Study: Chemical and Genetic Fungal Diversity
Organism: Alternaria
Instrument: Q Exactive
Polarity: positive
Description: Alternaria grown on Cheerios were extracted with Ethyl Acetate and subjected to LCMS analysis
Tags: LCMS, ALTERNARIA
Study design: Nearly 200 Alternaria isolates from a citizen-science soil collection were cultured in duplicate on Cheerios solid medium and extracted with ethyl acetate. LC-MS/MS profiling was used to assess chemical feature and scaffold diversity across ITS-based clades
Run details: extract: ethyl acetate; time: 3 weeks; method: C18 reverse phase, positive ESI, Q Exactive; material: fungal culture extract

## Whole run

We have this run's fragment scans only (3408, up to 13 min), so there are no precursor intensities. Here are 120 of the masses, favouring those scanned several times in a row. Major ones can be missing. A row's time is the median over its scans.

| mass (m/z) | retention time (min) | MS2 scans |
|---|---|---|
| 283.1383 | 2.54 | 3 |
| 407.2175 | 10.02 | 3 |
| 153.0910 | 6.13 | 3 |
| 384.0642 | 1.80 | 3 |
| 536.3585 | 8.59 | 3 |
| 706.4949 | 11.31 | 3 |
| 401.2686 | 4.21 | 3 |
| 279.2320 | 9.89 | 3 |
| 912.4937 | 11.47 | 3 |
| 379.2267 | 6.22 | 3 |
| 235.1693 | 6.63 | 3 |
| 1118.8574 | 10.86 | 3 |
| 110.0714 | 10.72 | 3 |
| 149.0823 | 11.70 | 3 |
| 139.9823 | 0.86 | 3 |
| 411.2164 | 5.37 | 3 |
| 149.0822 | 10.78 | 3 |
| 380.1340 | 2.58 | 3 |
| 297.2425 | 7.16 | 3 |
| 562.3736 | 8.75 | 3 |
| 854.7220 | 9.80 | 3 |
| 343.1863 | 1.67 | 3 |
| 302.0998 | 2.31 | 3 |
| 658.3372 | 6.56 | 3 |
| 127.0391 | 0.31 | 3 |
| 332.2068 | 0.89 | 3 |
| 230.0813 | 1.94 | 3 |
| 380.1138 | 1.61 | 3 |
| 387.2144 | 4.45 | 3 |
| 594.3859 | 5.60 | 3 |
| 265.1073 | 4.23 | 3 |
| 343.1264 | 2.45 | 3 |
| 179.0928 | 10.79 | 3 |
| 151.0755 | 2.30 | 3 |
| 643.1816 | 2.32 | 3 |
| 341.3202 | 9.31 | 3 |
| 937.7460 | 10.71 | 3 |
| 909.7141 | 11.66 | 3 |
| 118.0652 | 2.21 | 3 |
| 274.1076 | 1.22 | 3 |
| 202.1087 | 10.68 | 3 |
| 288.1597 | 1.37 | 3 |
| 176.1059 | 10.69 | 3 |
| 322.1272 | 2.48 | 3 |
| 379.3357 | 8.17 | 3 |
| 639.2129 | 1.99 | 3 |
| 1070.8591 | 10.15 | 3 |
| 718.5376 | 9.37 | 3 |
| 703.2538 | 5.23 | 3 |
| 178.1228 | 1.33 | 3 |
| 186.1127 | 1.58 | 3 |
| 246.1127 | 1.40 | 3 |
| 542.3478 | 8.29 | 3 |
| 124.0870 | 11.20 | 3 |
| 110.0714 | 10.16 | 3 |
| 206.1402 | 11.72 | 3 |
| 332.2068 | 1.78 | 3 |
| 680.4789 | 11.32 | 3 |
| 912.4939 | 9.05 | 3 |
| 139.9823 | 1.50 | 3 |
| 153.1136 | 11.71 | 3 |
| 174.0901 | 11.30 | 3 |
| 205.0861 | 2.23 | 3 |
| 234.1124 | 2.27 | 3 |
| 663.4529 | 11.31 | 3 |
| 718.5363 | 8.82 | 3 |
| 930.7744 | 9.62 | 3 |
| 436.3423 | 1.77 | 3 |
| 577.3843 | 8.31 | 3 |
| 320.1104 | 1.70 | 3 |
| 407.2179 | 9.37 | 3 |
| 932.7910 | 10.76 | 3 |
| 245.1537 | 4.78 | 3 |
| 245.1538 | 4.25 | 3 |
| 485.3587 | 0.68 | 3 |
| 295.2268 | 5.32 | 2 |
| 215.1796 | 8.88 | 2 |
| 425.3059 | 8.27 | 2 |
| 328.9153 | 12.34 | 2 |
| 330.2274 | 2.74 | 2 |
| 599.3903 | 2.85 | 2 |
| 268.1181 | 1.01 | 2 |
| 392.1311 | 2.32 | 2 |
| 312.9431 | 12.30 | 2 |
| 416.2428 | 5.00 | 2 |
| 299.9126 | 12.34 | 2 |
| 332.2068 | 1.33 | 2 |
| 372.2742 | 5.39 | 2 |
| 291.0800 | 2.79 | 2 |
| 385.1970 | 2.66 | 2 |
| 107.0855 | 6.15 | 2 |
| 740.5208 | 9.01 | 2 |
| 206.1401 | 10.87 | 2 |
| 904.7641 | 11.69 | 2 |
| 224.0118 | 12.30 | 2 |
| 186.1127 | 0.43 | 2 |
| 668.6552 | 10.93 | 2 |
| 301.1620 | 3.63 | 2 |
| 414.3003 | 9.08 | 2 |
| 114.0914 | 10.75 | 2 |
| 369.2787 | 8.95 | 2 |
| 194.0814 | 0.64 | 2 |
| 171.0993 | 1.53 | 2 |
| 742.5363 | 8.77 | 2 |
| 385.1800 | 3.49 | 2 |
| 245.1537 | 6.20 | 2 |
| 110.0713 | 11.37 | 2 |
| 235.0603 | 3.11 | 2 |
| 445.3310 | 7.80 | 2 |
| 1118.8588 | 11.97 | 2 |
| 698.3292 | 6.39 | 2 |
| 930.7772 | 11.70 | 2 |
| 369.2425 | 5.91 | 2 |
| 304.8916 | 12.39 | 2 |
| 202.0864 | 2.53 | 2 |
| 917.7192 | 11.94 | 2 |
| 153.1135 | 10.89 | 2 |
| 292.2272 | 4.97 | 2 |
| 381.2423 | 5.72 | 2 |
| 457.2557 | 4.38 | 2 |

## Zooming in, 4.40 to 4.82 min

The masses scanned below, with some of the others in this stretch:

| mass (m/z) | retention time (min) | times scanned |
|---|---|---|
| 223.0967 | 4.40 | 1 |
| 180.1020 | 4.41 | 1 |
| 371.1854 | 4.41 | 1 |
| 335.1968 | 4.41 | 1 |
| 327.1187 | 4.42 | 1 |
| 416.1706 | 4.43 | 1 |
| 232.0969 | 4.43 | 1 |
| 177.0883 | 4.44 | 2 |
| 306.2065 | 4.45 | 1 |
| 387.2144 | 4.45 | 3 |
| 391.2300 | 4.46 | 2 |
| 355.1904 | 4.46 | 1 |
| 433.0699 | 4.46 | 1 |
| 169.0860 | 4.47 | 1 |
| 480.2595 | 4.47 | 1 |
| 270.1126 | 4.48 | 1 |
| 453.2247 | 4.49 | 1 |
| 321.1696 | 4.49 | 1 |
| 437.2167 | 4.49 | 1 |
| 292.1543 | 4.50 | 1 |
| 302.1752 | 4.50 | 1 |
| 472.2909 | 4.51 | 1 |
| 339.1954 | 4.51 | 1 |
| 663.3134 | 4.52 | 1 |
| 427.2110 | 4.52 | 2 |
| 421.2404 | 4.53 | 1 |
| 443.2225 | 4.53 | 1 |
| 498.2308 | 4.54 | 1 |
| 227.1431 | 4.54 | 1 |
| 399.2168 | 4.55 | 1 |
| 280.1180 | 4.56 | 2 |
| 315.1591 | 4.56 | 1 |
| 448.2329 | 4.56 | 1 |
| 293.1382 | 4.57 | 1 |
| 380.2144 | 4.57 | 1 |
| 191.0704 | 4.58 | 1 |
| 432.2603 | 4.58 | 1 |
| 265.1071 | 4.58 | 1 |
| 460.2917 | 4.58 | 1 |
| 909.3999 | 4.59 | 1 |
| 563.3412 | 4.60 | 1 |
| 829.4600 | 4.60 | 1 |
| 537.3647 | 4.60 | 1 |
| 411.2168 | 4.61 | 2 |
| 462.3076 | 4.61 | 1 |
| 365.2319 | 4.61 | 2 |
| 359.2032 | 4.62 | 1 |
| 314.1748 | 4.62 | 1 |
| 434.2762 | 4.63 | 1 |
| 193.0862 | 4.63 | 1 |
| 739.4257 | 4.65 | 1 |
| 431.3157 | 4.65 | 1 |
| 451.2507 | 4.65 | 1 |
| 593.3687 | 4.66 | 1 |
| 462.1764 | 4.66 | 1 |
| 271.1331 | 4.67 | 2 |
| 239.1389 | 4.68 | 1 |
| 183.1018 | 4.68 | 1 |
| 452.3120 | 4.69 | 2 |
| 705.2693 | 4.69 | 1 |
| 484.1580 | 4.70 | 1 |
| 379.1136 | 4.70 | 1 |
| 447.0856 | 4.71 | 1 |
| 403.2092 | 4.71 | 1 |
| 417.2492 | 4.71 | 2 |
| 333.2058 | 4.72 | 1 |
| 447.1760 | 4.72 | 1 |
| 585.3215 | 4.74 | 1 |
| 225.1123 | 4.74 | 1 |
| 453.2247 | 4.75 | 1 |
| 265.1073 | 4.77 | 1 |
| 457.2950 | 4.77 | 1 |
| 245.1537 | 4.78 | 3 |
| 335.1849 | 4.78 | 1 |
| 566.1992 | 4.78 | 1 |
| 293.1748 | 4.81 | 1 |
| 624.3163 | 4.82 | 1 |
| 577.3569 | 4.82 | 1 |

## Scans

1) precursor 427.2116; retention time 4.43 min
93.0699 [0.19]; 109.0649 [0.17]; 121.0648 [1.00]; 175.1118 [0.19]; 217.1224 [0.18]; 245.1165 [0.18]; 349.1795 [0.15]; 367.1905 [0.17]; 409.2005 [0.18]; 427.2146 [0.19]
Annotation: Composition C25H31O6+; not identified further. (p = 0.98).
Annotated peaks:
93.0699 = C7H9+
109.0649 = C7H9O+
121.0648 = C8H9O+
175.1118 = C12H15O+
217.1224 = C14H17O2+
245.1165 = C15H17O3+
349.1795 = C23H25O3+ (C2H6O3 lost)
367.1905 = C23H27O4+ (C2H4O2 lost)
409.2005 = C25H29O5+ (H2O lost)
427.2146 = precursor

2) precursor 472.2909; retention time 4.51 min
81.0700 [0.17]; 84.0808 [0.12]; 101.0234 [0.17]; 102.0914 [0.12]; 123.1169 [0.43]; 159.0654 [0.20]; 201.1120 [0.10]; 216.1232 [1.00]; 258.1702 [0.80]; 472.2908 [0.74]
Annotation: Best ion formula, uncertain: C24H42NO8+. A better scan would help confirm this. (p = 0.76).
Annotated peaks:
81.0700 = C6H9+
84.0808 = C5H10N+
101.0234 = C4H5O3+
102.0914 = C5H12NO+
123.1169 = C9H15+
159.0654 = C7H11O4+
201.1120 = C10H17O4+
216.1232 = C10H18NO4+
258.1702 = C13H24NO4+
472.2908 = precursor

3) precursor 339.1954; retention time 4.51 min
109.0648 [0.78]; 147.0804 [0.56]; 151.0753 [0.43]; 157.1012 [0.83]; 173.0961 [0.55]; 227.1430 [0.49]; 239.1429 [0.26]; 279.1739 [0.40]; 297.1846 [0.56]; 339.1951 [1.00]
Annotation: Composition C22H27O3+; not identified further. (p = 1.00).
Annotated peaks:
109.0648 = C7H9O+
147.0804 = C10H11O+
151.0753 = C9H11O2+
157.1012 = C12H13+
173.0961 = C12H13O+
227.1430 = C16H19O+
239.1429 = C17H19O+
279.1739 = C20H23O+ (C2H4O2 lost)
297.1846 = C20H25O2+ (C2H2O lost)
339.1951 = precursor

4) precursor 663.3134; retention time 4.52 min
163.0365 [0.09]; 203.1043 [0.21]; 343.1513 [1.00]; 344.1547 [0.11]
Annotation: Composition C36H48NaO10+; not identified further. (p = 0.92).
Annotated peaks:
163.0365 = C7H8NaO3+
203.1043 = C11H16NaO2+
343.1513 = C18H24NaO5+

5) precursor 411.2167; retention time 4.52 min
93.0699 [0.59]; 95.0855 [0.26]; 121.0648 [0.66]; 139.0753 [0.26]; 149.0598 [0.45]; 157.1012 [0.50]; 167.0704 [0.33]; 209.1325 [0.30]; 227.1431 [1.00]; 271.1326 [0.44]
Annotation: Composition C25H31O5+; not identified further. (p = 1.00).
Annotated peaks:
93.0699 = C7H9+
95.0855 = C7H11+
121.0648 = C8H9O+
139.0753 = C8H11O2+
149.0598 = C9H9O2+
157.1012 = C12H13+
167.0704 = C9H11O3+
209.1325 = C16H17+
227.1431 = C16H19O+
271.1326 = C17H19O3+

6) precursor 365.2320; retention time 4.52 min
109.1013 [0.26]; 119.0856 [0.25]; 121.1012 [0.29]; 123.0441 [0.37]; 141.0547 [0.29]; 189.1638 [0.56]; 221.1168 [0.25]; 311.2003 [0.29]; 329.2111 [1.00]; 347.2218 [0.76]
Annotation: Composition C21H33O5+; not identified further. (p = 1.00).
Annotated peaks:
109.1013 = C8H13+
119.0856 = C9H11+
121.1012 = C9H13+
123.0441 = C7H7O2+
141.0547 = C7H9O3+
189.1638 = C14H21+
221.1168 = C13H17O3+
311.2003 = C21H27O2+ (3 H2O lost)
329.2111 = C21H29O3+ (2 H2O lost)
347.2218 = C21H31O4+ (H2O lost)

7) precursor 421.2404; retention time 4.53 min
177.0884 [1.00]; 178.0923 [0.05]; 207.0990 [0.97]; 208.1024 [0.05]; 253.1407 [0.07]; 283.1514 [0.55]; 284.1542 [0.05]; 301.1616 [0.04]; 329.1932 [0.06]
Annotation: Likely COCOCN(COC)c1nc(N(COC)COC)nc(N(COC)COC)n1 (C16H32N6O7, [M+H]+). (p = 0.76).
Chance of each structure for C16H32N6O7 [M+H]+:
COCOCN(COC)c1nc(N(COC)COC)nc(N(COC)COC)n1 (0.76)
other (0.24)
Annotated peaks:
177.0884 = C7H9N6+
207.0990 = C8H11N6O+
301.1616 = C11H21N6O4+
329.1932 = C13H25N6O4+ (C3H8O3 lost)

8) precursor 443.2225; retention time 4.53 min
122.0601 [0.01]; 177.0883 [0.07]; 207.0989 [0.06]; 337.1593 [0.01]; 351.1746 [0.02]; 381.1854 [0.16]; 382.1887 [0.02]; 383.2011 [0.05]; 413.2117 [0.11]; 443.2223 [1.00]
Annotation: Appears at about the same time as scan 7, and the two masses fit one molecule, C16H32N6O7, as [M+H]+ there and [M+Na]+ here. [M+Na]+ of C16H32N6O7; a weak lead is COCOCN(COC)c1nc(N(COC)COC)nc(N(COC)COC)n1 or something close to it. (p = 0.51).
Chance of each structure for C16H32N6O7 [M+Na]+:
COCOCN(COC)c1nc(N(COC)COC)nc(N(COC)COC)n1 (0.27)
COCN(COC)c1nc(N(COC)COC)nc(N(COC)COCCO)n1 (in silico) (0.12)
other (0.61)
Annotated peaks:
122.0601 = C7H8NO+
337.1593 = C12H22N6NaO4+
351.1746 = C13H24N6NaO4+ (C3H8O3 lost)
381.1854 = C14H26N6NaO5+ (C2H6O2 lost)
383.2011 = C14H28N6NaO5+ (C2H4O2 lost)
413.2117 = C15H30N6NaO6+ (CH2O lost)
443.2223 = precursor

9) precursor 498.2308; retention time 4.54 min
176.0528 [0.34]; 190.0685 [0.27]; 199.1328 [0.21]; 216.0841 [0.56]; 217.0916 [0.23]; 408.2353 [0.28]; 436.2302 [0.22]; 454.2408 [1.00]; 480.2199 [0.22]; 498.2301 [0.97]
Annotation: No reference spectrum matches. Tentative formulas, best first: C28H36NO5S+, score 0.87. If C28H36NO5S+: fragment formulas: 480.2199 C28H34NO4S+, 454.2408 C27H36NO3S+, 436.2302 C27H34NO2S+, 408.2353 C26H34NOS+, 216.0841 C13H14NS+, 199.1328 C11H19O3+, 190.0685 C11H12NS+, 176.0528 C10H10NS+. Precursor loses H2O to 480.2199, CO2 to 454.2408.

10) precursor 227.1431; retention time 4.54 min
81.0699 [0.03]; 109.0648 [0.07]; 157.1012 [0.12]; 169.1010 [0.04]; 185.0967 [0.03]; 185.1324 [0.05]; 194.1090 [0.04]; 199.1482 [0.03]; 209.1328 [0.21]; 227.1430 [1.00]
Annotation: Composition C16H19O+; not identified further. (p = 1.00).
Annotated peaks:
81.0699 = C6H9+
109.0648 = C7H9O+
157.1012 = C12H13+ (C4H6O lost)
169.1010 = C13H13+ (C3H6O lost)
185.0967 = C13H13O+ (C3H6 lost)
185.1324 = C14H17+ (C2H2O lost)
194.1090 = C15H14+•
199.1482 = C15H19+ (CO lost)
209.1328 = C16H17+ (H2O lost)
227.1430 = precursor

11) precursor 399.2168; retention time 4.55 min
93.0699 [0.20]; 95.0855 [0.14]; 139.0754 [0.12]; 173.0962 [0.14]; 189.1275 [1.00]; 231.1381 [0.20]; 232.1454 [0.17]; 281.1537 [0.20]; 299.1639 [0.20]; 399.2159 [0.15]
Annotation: Composition C24H31O5+; not identified further. (p = 0.99).
Annotated peaks:
93.0699 = C7H9+
95.0855 = C7H11+
139.0754 = C8H11O2+
173.0962 = C12H13O+
189.1275 = C13H17O+
231.1381 = C15H19O2+
232.1454 = C15H20O2+•
281.1537 = C19H21O2+
299.1639 = C19H23O3+
399.2159 = precursor

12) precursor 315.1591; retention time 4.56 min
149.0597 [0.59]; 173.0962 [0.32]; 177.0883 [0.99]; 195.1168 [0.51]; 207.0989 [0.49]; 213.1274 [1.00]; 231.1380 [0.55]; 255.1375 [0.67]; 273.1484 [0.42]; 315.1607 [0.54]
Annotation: Composition C19H23O4+; not identified further. (p = 0.99).
Annotated peaks:
149.0597 = C9H9O2+
173.0962 = C12H13O+
195.1168 = C15H15+
213.1274 = C15H17O+
231.1380 = C15H19O2+ (C4H4O2 lost)
255.1375 = C17H19O2+ (C2H4O2 lost)
273.1484 = C17H21O3+ (C2H2O lost)
315.1607 = precursor

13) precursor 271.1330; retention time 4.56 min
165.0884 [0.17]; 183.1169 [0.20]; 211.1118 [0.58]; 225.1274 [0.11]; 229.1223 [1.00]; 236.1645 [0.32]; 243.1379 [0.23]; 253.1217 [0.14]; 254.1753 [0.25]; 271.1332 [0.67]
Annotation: Composition C17H19O3+; not identified further. (p = 1.00).
Annotated peaks:
183.1169 = C14H15+ (C3H4O3 lost)
211.1118 = C15H15O+ (C2H4O2 lost)
225.1274 = C16H17O+ (CH2O2 lost)
229.1223 = C15H17O2+ (C2H2O lost)
243.1379 = C16H19O2+ (CO lost)
253.1217 = C17H17O2+ (H2O lost)
271.1332 = precursor

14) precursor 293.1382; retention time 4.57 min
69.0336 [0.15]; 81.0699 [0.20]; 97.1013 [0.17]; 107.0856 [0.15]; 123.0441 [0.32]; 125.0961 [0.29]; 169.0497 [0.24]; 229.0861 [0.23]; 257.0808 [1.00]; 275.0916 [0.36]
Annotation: Composition C16H21O5+; not identified further. (p = 1.00).
Annotated peaks:
69.0336 = C4H5O+
81.0699 = C6H9+
97.1013 = C7H13+
107.0856 = C8H11+
123.0441 = C7H7O2+
125.0961 = C8H13O+
169.0497 = C8H9O4+
229.0861 = C14H13O3+

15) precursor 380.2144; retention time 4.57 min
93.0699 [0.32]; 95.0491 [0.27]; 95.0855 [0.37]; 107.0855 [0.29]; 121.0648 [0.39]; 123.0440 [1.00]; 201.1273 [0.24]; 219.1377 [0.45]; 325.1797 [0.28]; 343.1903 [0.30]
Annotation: Best ion formula, uncertain: C21H31O6+. What was isolated is the M+1 isotope of that ion. (p = 0.73)

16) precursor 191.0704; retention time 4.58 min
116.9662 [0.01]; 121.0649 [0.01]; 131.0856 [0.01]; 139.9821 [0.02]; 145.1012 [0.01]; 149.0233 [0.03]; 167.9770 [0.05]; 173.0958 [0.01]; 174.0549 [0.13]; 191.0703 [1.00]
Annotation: Composition C11H11O3+; not identified further. May be an in-source fragment.

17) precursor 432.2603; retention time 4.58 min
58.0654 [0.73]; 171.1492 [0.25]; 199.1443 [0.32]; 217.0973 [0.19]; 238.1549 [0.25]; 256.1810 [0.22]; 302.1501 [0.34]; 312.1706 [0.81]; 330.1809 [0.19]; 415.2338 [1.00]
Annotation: [M+NH4]+ of C22H30N4O4; a weak lead is Tentoxin, CC(C)CC1NC(=O)C(C)N(C)C(=O)CNC(=O)C(=Cc2ccccc2)N(C)C1=O or something close to it. (p = 0.66).
Annotated peaks:
58.0654 = C3H8N+
171.1492 = C9H19N2O+
199.1443 = C10H19N2O2+
217.0973 = C12H13N2O2+
238.1549 = C12H20N3O2+
256.1810 = C16H22N3+
302.1501 = C16H20N3O3+
312.1706 = C18H22N3O2+
330.1809 = C18H24N3O3+
415.2338 = C22H31N4O4+ (NH3 lost)

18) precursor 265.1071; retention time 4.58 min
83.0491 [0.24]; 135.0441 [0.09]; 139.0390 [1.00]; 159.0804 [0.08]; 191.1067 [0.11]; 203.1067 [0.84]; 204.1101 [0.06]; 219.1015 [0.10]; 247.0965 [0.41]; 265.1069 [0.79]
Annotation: Composition C14H17O5+; not identified further. (p = 1.00).
Annotated peaks:
83.0491 = C5H7O+
135.0441 = C8H7O2+
139.0390 = C7H7O3+
159.0804 = C11H11O+
191.1067 = C12H15O2+ (C2H2O3 lost)
203.1067 = C13H15O2+ (CH2O3 lost)
219.1015 = C13H15O3+ (CH2O2 lost)
247.0965 = C14H15O4+ (H2O lost)
265.1069 = precursor

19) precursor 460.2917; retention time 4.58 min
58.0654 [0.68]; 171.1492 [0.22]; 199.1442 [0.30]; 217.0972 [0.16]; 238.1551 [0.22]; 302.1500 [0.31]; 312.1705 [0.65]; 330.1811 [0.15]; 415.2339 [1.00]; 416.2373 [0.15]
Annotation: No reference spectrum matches. Tentative formulas, best first: C24H38N5O4+, score 0.19. Precursor loses C2H7N to 415.2339. Small ions: 171.1492 C9H19N2O+, 58.0654 C3H8N+.

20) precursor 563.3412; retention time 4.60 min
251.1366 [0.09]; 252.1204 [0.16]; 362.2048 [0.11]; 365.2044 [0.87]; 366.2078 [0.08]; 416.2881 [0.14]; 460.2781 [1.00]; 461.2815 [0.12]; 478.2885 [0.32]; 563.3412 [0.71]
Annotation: Ion C27H48N4NaO7+, likely [M+Na]+ of C27H48N4O7; structure open. (p = 0.81).
Annotated peaks:
251.1366 = C11H20N2NaO3+
252.1204 = C11H19NNaO4+
362.2048 = C17H29N3NaO4+
416.2881 = C22H39N3NaO3+
460.2781 = C23H39N3NaO5+
478.2885 = C23H41N3NaO6+ (C4H7NO lost)
563.3412 = precursor

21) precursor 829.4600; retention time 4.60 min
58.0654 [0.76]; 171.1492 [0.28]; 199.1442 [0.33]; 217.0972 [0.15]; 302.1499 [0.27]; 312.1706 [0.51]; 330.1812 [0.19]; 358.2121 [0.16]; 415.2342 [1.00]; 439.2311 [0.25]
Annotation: Comes out with scan 17, and together they fit one molecule, C22H30N4O4, as [M+NH4]+ there and [2M+H]+ here. The ion is then C44H61N8O8+.
Annotated peaks:
58.0654 = C3H8N+
171.1492 = C9H19N2O+
199.1442 = C10H19N2O2+
217.0972 = C12H13N2O2+
302.1499 = C16H20N3O3+
312.1706 = C18H22N3O2+
330.1812 = C18H24N3O3+
358.2121 = C20H28N3O3+

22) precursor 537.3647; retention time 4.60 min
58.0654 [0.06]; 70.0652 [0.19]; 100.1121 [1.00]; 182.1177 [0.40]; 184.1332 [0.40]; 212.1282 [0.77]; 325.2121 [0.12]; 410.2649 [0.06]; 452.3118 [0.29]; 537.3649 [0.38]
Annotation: Ion C28H49N4O6+, likely [M+H]+ of C28H48N4O6; structure open. (p = 0.93).
Annotated peaks:
58.0654 = C3H8N+
70.0652 = C4H8N+
100.1121 = C6H14N+
182.1177 = C10H16NO2+
184.1332 = C10H18NO2+
212.1282 = C11H18NO3+
325.2121 = C17H29N2O4+
410.2649 = C21H36N3O5+
452.3118 = C24H42N3O5+ (C4H7NO lost)
537.3649 = precursor

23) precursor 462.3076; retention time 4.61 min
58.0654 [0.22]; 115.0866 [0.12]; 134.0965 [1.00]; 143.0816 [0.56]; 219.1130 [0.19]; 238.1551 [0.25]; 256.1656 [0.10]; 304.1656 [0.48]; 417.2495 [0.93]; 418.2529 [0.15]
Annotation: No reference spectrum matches. Tentative formulas, best first: C24H40N5O4+, score 0.34. Precursor loses C2H7N to 417.2495. Small ions: 143.0816 C6H11N2O2+, 134.0965 C9H12N+, 115.0866 C5H11N2O+, 58.0654 C3H8N+.

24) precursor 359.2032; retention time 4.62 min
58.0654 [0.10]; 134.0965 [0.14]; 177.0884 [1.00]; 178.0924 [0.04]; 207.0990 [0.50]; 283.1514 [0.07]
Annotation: Composition C14H27N6O5+; not identified further. (p = 0.97).
Annotated peaks:
58.0654 = C3H8N+
134.0965 = C9H12N+
177.0884 = C7H9N6+
283.1514 = C11H19N6O3+ (C3H8O2 lost)

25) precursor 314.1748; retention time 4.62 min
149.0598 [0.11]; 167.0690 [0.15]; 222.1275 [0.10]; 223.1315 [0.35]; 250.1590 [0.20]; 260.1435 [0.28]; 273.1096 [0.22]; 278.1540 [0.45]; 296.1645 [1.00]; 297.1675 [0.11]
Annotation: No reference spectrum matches. No formula scored well. Precursor loses H2O to 296.1645, 2 H2O to 278.1540, 3 H2O to 260.1435, CH2O2 + H2O to 250.1590.

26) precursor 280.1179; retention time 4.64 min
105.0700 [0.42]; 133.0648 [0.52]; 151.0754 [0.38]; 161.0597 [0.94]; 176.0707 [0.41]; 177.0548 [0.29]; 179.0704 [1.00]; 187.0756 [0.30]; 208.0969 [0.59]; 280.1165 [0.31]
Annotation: Composition C14H18NO5+; not identified further. (p = 0.99).
Chance of each structure:
C=C1C(O)C2(C(=O)N1OC)C(=CCC)C=CC(=O)C2O as [M+H]+ (0.32)
CCC=C1C=CC(=O)C(O)C12C(=O)N(OC)C1(C)OC21 as [M+H]+ (0.08)
CC=CC1C=CC(=O)C(O)C12C(=O)N(OC)C(C)(O)C2O as [M+H-H2O]+ (0.04)
other (0.56)
Annotated peaks:
105.0700 = C8H9+
133.0648 = C9H9O+
151.0754 = C9H11O2+
161.0597 = C10H9O2+
176.0707 = C10H10NO2+
177.0548 = C10H9O3+
179.0704 = C10H11O3+
187.0756 = C12H11O2+ (C2H7NO3 lost)
208.0969 = C11H14NO3+ (C3H4O2 lost)
280.1165 = precursor

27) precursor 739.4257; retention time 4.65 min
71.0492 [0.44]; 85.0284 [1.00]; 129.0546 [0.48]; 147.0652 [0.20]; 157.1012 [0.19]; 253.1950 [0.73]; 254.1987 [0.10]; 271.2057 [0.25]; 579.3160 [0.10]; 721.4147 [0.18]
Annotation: [M+H]+ of C39H62O13; a weak lead is CC1OC(OC2C(OC3CCC4(C)C(=CCC5C4CCC4(C)C5CC5OC6(CCC(CO)CO6)C(C)C54)C3)OC(CO)C(O)C2O)C(O)C(O)C1O or something close to it. (p = 0.52). Class: Steroids and steroid derivatives.
Annotated peaks:
71.0492 = C4H7O+
85.0284 = C4H5O2+
129.0546 = C6H9O3+
147.0652 = C6H11O4+
157.1012 = C12H13+
253.1950 = C19H25+
271.2057 = C19H27O+
579.3160 = C31H47O10+
721.4147 = C39H61O12+ (H2O lost)

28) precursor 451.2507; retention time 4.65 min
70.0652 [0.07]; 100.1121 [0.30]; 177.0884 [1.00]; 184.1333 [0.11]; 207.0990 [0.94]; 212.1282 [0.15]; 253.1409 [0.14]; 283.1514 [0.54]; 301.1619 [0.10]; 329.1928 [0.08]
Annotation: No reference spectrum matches. No formula scored well. Small ions: 100.1121 C6H14N+, 70.0652 C4H8N+.

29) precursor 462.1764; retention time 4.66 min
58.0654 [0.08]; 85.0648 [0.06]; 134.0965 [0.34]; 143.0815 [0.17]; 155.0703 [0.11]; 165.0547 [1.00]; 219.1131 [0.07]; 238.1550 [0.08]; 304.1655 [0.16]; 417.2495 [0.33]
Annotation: Ion C23H28NO9+, likely [M+H]+ of C23H27NO9; structure open. A better scan would help confirm this. (p = 0.71).
Annotated peaks:
58.0654 = C3H8N+
85.0648 = C5H9O+
134.0965 = C9H12N+
155.0703 = C8H11O3+
165.0547 = C9H9O3+

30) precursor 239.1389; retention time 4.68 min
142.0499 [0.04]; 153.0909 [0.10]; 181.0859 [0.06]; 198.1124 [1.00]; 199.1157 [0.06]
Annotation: Best ion formula, uncertain: C12H19N2O3+. (p = 0.87).
Annotated peaks:
142.0499 = C6H8NO3+ (C6H11N lost)
153.0909 = C9H13O2+ (C3H6N2O lost)
181.0859 = C10H13O3+ (C2H6N2 lost)
198.1124 = C10H16NO3+ (C2H3N lost)

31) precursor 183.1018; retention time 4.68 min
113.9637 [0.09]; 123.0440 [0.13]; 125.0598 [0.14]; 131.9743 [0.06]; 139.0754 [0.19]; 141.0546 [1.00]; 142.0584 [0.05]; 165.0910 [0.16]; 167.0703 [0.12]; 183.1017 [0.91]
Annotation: Ion C10H15O3+, likely [M+H]+ of C10H14O3; structure open. (p = 0.91).
Annotated peaks:
123.0440 = C7H7O2+ (C3H8O lost)
125.0598 = C7H9O2+ (C3H6O lost)
139.0754 = C8H11O2+ (C2H4O lost)
141.0546 = C7H9O3+ (C3H6 lost)
165.0910 = C10H13O2+ (H2O lost)
167.0703 = C9H11O3+ (CH4 lost)
183.1017 = precursor

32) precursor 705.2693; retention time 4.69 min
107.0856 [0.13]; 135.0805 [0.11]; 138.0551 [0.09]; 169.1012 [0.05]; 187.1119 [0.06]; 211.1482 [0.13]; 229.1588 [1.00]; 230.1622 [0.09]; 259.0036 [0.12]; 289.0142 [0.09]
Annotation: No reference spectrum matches. Tentative formulas, best first: C34H45N2O12S+, score 0.19. Small ions: 169.1012 C13H13+, 138.0551 C7H8NO2+, 135.0805 C9H11O+, 107.0856 C8H11+.

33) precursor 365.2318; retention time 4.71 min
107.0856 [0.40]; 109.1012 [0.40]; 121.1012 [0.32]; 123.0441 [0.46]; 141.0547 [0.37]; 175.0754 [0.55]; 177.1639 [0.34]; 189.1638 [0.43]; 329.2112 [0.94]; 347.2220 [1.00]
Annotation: Composition C21H33O5+; not identified further. (p = 1.00).
Annotated peaks:
107.0856 = C8H11+
109.1012 = C8H13+
121.1012 = C9H13+
123.0441 = C7H7O2+
141.0547 = C7H9O3+
175.0754 = C11H11O2+
177.1639 = C13H21+
189.1638 = C14H21+
329.2112 = C21H29O3+ (2 H2O lost)
347.2220 = C21H31O4+ (H2O lost)

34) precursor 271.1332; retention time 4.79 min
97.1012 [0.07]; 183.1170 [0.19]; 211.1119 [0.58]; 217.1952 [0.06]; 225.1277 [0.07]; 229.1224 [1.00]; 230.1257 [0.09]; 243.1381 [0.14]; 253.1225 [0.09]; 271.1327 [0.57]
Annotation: Composition C17H19O3+; not identified further. (p = 1.00).
Annotated peaks:
97.1012 = C7H13+
183.1170 = C14H15+ (C3H4O3 lost)
211.1119 = C15H15O+ (C2H4O2 lost)
225.1277 = C16H17O+ (CH2O2 lost)
229.1224 = C15H17O2+ (C2H2O lost)
243.1381 = C16H19O2+ (CO lost)
253.1225 = C17H17O2+ (H2O lost)
271.1327 = precursor

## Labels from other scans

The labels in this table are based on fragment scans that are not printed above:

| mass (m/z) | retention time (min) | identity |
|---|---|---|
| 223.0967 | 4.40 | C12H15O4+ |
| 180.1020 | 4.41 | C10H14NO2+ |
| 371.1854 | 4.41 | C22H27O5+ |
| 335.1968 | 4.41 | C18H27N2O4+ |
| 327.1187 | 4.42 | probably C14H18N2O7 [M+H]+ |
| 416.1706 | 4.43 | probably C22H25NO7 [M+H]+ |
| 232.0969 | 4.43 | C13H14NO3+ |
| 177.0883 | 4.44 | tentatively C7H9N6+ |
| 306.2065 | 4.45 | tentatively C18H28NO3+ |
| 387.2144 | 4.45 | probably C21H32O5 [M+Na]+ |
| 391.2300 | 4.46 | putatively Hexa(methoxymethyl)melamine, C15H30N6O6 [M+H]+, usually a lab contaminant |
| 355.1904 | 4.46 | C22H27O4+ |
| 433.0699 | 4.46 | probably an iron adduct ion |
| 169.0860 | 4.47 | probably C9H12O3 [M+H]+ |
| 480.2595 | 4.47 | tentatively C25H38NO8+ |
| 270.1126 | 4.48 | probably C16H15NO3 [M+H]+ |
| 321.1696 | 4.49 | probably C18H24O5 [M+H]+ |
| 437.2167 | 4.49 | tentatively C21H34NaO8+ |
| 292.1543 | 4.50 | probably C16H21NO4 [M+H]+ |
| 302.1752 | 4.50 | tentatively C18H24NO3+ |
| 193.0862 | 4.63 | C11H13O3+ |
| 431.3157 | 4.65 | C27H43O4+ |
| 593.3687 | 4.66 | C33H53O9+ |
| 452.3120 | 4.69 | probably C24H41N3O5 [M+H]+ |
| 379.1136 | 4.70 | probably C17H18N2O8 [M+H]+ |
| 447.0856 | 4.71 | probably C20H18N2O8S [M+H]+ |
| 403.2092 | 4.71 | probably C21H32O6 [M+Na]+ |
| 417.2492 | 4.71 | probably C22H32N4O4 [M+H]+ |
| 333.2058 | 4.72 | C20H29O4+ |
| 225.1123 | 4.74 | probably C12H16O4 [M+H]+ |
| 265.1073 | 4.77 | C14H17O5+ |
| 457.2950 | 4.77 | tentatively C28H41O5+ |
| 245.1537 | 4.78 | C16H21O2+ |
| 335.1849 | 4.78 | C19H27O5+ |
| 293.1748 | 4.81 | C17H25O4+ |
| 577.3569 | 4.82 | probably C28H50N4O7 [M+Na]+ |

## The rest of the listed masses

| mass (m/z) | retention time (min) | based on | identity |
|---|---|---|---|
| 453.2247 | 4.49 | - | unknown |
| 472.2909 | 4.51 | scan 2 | tentatively C24H42NO8+ |
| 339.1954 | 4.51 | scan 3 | C22H27O3+ |
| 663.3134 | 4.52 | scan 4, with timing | probably [2M+Na]+ of the molecule that gives 321.1696 (C18H24O5) |
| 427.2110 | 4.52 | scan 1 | C25H31O6+ |
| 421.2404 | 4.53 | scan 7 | likely COCOCN(COC)c1nc(N(COC)COC)nc(N(COC)COC)n1, C16H32N6O7 [M+H]+, usually a lab contaminant |
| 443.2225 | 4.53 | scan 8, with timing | probably [M+Na]+ of the molecule that gives 421.2404 (likely COCOCN(COC)c1nc(N(COC)COC)nc(N(COC)COC)n1), usually a lab contaminant |
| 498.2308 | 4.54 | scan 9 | unknown |
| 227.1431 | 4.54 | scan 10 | C16H19O+ |
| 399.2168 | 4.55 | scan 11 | C24H31O5+ |
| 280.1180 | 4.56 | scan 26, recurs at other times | C14H18NO5+ (perhaps background, or a peak's tail) |
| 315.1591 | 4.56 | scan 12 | C19H23O4+ |
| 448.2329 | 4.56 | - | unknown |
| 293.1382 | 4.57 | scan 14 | C16H21O5+ |
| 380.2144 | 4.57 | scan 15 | perhaps an isotope peak of C21H31O6+ |
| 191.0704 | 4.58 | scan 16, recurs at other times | probably C11H11O3+ (perhaps background, or a peak's tail) |
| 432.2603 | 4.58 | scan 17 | tentatively Tentoxin or an isomer, C22H30N4O4 [M+NH4]+ |
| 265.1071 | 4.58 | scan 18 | C14H17O5+ |
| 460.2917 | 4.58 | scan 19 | unknown |
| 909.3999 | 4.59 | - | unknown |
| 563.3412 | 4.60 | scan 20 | probably C27H48N4O7 [M+Na]+ |
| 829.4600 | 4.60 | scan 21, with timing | probably [2M+H]+ of the molecule that gives 432.2603 (tentatively Tentoxin or an isomer) |
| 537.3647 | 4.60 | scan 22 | probably C28H48N4O6 [M+H]+ |
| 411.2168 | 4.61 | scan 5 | C25H31O5+ |
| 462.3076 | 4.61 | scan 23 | unknown |
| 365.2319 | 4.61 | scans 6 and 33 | C21H33O5+ |
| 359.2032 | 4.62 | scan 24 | C14H27N6O5+ |
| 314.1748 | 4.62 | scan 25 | unknown |
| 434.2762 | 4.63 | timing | probably [M+NH4]+ of the molecule that gives 417.2492 (C22H32N4O4) |
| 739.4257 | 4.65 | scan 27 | tentatively CC1OC(OC2C(OC3CCC4(C)C(=CCC5C4CCC4(C)C5CC5OC6(CCC(CO)CO6)C(C)C54)C3)OC(CO)C(O)C2O)C(O)C(O)C1O or an isomer, C39H62O13 [M+H]+ |
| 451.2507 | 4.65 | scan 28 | unknown |
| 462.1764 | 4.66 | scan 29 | probably C23H27NO9 [M+H]+ |
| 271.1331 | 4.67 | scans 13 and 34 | C17H19O3+ |
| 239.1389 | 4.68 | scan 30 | tentatively C12H19N2O3+ |
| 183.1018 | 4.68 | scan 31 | probably C10H14O3 [M+H]+ |
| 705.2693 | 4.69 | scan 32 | unknown |
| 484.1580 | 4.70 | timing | probably [M+Na]+ of the molecule that gives 462.1764 (C23H27NO9) |
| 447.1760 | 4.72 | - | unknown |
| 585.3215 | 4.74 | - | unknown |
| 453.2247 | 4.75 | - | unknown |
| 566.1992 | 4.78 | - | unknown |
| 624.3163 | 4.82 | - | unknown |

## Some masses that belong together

- At 4.49 min, 2 masses probably come from one molecule, C18H24O5: 321.1696 [M+H]+ and 663.3134 [2M+Na]+.
- At 4.53 min, 2 masses probably come from one molecule, likely COCOCN(COC)c1nc(N(COC)COC)nc(N(COC)COC)n1 (C16H32N6O7), usually a lab contaminant: 421.2404 [M+H]+ and 443.2225 [M+Na]+.
- At 4.58 min, 2 masses probably come from one molecule, tentatively Tentoxin or an isomer (C22H30N4O4): 432.2603 [M+NH4]+ and 829.4600 [2M+H]+.
- At 4.66 min, 2 masses probably come from one molecule, C23H27NO9: 462.1764 [M+H]+ and 484.1580 [M+Na]+.
- At 4.71 min, 2 masses probably come from one molecule, C22H32N4O4: 417.2492 [M+H]+ and 434.2762 [M+NH4]+.